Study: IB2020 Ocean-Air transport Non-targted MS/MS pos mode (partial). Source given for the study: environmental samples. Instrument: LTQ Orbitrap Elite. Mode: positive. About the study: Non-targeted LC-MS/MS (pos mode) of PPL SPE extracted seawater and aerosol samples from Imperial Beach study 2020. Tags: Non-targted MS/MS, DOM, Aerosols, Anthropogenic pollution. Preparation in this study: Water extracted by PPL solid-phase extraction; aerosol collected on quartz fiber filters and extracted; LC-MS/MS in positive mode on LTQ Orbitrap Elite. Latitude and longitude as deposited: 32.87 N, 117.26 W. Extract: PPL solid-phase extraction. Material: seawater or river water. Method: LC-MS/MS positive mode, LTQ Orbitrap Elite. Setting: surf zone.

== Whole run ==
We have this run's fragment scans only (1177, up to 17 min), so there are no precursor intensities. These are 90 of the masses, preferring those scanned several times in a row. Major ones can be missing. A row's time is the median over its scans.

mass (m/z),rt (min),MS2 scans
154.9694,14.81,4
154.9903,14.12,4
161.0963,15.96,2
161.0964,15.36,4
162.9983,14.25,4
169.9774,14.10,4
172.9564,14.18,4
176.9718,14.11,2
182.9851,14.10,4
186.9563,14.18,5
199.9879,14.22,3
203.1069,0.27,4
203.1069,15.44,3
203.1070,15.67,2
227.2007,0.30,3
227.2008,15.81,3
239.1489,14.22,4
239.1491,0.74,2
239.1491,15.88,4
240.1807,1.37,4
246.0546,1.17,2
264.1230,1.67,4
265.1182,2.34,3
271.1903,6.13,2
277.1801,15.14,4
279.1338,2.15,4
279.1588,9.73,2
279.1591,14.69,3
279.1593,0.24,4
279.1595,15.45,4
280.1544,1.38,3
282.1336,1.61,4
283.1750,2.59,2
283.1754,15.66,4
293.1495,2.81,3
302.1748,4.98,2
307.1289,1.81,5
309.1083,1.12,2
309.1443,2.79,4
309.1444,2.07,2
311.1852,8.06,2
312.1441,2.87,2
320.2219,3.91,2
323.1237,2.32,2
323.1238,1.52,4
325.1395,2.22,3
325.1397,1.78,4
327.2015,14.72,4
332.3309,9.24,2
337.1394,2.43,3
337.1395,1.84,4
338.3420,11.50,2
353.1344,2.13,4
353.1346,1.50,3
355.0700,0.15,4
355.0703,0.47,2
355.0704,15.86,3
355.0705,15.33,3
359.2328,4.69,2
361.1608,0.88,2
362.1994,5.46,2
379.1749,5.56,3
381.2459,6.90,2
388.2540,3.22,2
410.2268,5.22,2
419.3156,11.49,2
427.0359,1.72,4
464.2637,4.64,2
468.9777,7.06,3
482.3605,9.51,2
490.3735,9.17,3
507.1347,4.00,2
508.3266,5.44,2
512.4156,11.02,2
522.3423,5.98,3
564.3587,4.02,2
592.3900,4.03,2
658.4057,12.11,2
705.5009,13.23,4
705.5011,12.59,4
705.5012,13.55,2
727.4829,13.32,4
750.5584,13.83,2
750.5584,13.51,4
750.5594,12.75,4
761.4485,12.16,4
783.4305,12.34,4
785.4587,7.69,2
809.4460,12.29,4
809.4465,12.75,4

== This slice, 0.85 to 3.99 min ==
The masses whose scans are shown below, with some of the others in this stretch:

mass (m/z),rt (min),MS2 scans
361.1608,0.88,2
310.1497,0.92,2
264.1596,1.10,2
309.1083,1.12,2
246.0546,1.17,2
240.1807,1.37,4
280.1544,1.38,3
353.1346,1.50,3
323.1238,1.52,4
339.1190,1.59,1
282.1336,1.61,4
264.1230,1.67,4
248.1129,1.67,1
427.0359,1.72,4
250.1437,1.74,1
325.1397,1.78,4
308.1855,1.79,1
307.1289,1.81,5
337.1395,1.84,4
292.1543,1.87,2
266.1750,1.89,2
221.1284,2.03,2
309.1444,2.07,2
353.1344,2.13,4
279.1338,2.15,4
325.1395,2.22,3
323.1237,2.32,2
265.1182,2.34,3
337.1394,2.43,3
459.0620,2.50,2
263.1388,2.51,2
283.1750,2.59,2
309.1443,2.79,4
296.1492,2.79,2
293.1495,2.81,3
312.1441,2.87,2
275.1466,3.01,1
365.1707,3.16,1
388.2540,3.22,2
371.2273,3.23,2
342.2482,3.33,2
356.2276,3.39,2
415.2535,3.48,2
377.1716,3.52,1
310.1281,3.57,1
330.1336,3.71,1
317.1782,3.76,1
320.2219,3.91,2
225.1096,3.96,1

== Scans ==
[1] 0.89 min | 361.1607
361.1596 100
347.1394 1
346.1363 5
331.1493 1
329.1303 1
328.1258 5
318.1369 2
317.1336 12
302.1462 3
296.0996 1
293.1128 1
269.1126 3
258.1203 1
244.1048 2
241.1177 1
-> Ion C15H25N2O8+, likely [M+H]+ of C15H24N2O8; structure open. (p = 0.93). Likely class: Carboxylic acids and derivatives.
Ranked candidates for C15H24N2O8 [M+H]+:
COC1=C(NC(C(=O)O)C(C)O)CC(O)(CO)CC1=NC=C(O)CO (in silico): 0.14
COC1=C(NCC(C)=O)CC(O)(CO)C(O)C1=NC(C(=O)O)C(C)O: 0.12
none of these: 0.74

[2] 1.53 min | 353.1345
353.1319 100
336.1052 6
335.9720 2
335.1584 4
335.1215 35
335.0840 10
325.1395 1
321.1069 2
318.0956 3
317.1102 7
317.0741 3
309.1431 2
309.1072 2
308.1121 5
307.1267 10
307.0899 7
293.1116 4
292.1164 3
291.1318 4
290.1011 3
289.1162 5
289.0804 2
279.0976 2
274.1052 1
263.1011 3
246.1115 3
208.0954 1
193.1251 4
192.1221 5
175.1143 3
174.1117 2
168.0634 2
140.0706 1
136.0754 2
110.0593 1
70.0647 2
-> Mass differences fit H2O to 335.1215, CH3NO to 308.1121, CH2O2 to 307.1267, CH2O2 + H2O to 289.1162. Best ion formula, uncertain: C16H21N2O7+. A better scan would help confirm this. (p = 0.85)

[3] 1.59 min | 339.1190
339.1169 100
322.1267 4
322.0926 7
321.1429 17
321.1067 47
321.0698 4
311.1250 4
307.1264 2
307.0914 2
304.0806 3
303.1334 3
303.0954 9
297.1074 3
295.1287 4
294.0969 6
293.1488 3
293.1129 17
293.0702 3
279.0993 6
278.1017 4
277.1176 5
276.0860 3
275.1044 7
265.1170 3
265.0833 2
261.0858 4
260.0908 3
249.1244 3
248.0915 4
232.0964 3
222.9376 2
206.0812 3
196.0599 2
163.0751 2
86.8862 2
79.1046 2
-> Mass differences fit H2O to 321.1067, CH3NO to 294.0969, CH2O2 to 293.1129. Ion C15H19N2O7+, likely [M+H]+ of C15H18N2O7; structure open. (p = 0.86)

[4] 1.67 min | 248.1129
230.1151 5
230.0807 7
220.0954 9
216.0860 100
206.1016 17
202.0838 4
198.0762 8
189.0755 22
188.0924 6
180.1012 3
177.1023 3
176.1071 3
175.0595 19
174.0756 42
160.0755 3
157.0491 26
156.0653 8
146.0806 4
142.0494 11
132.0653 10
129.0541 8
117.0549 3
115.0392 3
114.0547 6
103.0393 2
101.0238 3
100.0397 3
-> Ion C10H18NO6+, likely [M+H]+ of C10H17NO6; structure open. (p = 0.85) Likely class: Carboxylic acids and derivatives.

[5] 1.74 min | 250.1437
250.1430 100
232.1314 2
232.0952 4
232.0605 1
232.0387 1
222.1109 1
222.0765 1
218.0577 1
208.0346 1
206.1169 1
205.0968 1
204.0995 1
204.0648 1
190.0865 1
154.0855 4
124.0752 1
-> Mass differences fit H2O to 232.1314, C2H4 to 222.1109. Composition C14H20NO3+; not identified further. A better scan would help confirm this.

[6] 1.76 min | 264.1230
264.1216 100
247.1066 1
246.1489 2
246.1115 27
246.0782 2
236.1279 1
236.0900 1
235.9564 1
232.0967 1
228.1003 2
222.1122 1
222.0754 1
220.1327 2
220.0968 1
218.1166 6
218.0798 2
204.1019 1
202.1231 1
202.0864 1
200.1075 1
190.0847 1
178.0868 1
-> Mass differences fit H2O to 246.1115, CH2O2 to 218.1166. Ion C14H18NO4+, likely [M+H]+ of C14H17NO4; structure open. (p = 0.71)

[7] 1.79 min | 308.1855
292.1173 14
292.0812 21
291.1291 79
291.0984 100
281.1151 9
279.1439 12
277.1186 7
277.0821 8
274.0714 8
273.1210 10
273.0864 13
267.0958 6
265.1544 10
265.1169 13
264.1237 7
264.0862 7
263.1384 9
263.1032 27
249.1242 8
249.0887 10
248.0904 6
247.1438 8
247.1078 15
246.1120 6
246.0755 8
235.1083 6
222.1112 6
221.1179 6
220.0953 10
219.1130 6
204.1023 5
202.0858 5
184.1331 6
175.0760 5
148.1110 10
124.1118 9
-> Reads as metal adduct ion. (p = 0.80)

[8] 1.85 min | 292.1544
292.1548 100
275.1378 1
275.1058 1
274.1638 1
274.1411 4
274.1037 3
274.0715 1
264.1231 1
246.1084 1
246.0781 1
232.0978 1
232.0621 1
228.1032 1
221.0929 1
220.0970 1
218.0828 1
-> Mass differences fit C2H4 to 264.1231. Best ion formula, uncertain: C16H22NO4+. A better scan would help confirm this.

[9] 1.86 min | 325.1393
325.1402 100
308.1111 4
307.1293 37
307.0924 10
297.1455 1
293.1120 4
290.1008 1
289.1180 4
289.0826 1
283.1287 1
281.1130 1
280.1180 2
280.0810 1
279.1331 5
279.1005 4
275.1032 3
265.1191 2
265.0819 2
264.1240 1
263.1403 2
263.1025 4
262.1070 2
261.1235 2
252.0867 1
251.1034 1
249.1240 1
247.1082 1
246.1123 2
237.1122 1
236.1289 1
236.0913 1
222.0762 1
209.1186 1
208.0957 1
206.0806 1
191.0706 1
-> Mass differences fit NH3 to 308.1111, CH4O to 293.1120, 2 H2O to 289.1180, CH2O2 to 279.1331. Candidate ion formulas, none certain: C16H25N2OS2+ 0.09. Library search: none.

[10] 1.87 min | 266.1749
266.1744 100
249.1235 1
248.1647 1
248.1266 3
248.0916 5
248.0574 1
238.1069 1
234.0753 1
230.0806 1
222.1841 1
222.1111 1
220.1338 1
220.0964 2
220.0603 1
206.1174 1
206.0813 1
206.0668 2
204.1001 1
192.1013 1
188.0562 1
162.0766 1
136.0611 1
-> Mass differences fit CO2 to 222.1841. Best ion formula, uncertain: C15H24NO3+. A better scan would help confirm this.

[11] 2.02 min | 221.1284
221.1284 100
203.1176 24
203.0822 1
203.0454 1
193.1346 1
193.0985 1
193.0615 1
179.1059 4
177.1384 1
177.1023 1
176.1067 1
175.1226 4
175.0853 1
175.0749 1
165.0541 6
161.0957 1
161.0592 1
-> Ion C12H17N2O2+, likely [M+H]+ of C12H16N2O2; structure open. (p = 0.78).
Ranked candidates for C12H16N2O2 [M+H]+:
4-(5,6,7,8-tetrahydro-1,8-naphthyridin-2-yl)butanoic acid, O=C(O)CCCc1ccc2c(n1)NCCC2: 0.16
none of these: 0.84

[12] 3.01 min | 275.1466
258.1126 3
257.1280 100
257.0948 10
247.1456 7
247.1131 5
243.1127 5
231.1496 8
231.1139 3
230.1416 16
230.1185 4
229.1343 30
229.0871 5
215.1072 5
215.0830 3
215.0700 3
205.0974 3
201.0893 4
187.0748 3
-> Probably not a sample metabolite as such: calcium adduct ion, CaC11H27N2OS+. (p = 0.55)

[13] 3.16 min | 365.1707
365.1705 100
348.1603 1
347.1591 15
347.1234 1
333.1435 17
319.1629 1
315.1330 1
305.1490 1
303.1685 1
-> Ion C18H25N2O6+, likely [M+H]+ of C18H24N2O6; structure open. (p = 0.78)

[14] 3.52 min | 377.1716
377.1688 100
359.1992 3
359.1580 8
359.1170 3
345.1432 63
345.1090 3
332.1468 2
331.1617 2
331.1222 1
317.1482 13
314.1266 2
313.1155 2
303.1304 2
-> Ion C19H25N2O6+, likely [M+H]+ of C19H24N2O6; structure open. (p = 0.93)

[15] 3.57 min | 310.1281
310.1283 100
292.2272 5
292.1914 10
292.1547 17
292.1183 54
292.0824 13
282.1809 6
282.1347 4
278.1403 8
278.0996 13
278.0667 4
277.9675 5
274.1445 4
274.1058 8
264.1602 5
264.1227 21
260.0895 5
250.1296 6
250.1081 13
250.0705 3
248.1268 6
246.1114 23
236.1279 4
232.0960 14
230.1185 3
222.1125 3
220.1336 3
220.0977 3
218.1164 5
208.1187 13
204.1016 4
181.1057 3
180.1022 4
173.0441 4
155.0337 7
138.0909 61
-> Mass differences fit CH4O to 278.0996, 2 H2O to 274.1058, CH2O2 to 264.1227, CH2O2 + H2O to 246.1114. Composition C15H20NO6+; not identified further. A better scan would help confirm this.

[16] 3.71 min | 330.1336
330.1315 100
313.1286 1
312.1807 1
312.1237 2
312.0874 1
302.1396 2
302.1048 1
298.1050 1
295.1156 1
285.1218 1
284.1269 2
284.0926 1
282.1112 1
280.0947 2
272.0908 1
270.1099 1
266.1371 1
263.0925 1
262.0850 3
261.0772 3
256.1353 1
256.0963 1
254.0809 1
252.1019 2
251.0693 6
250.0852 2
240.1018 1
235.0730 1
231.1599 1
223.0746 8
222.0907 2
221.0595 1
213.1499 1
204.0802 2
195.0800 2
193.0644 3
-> Ion C18H20NO5+, likely [M+H]+ of C18H19NO5; structure open. (p = 0.94)

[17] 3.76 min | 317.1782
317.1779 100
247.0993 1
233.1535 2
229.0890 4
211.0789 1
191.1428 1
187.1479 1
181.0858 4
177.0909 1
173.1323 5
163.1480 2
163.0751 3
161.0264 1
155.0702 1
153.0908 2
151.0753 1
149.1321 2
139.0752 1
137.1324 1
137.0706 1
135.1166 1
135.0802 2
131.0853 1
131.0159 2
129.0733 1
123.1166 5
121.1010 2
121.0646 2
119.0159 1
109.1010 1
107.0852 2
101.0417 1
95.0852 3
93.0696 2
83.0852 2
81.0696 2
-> Best ion formula, uncertain: C16H29O4S+. This ion alone may not settle the call. (p = 0.73)

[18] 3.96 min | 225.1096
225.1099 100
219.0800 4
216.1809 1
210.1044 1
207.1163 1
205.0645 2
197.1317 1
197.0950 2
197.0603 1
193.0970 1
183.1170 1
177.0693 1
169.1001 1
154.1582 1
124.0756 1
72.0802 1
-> Small ions: 72.0802 C4H10N+. No confident formula. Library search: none.

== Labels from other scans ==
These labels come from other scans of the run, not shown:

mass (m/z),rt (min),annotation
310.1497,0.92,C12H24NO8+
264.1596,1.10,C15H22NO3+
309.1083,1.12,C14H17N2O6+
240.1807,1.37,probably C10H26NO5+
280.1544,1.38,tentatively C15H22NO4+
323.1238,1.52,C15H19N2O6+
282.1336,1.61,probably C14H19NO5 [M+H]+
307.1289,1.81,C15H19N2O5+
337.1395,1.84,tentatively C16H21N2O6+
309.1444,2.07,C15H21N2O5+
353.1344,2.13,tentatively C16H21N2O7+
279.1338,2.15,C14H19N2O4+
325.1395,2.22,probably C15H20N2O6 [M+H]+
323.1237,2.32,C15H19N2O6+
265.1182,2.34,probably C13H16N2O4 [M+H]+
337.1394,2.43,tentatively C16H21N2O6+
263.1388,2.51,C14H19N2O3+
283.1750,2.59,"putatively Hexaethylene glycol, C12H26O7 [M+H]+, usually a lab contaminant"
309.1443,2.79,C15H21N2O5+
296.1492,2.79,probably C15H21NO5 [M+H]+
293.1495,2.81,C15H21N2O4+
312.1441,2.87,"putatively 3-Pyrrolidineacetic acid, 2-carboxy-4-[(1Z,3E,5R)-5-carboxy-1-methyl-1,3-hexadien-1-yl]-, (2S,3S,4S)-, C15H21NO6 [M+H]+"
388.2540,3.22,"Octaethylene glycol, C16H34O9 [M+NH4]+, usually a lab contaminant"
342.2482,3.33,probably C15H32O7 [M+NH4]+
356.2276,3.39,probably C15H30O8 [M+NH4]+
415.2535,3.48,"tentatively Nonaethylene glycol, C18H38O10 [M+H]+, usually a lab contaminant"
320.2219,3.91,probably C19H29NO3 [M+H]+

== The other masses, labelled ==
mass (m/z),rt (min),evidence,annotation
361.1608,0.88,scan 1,probably C15H24N2O8 [M+H]+
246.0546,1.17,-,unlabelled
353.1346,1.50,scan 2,tentatively C16H21N2O7+
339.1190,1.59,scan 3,probably C15H18N2O7 [M+H]+
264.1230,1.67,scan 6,probably C14H17NO4 [M+H]+
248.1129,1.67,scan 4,probably C10H17NO6 [M+H]+
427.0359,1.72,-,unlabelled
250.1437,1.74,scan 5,probably C14H20NO3+
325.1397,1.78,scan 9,unlabelled
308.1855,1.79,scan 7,probably a metal adduct ion
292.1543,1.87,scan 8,tentatively C16H22NO4+
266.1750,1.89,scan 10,tentatively C15H24NO3+
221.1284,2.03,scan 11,probably C12H16N2O2 [M+H]+
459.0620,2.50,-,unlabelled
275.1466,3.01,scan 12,probably a calcium adduct ion
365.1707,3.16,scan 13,probably C18H24N2O6 [M+H]+
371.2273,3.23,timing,"probably [M+H]+ of the molecule that gives 388.2540 (Octaethylene glycol), usually a lab contaminant"
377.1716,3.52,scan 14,probably C19H24N2O6 [M+H]+
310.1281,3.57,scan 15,probably C15H20NO6+
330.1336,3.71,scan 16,probably C18H19NO5 [M+H]+
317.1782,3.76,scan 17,tentatively C16H29O4S+
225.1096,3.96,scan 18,unlabelled

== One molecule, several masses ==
- At 3.22 min, 2 masses probably come from one molecule, Octaethylene glycol (C16H34O9), usually a lab contaminant: 388.2540 [M+NH4]+ and 371.2273 [M+H]+.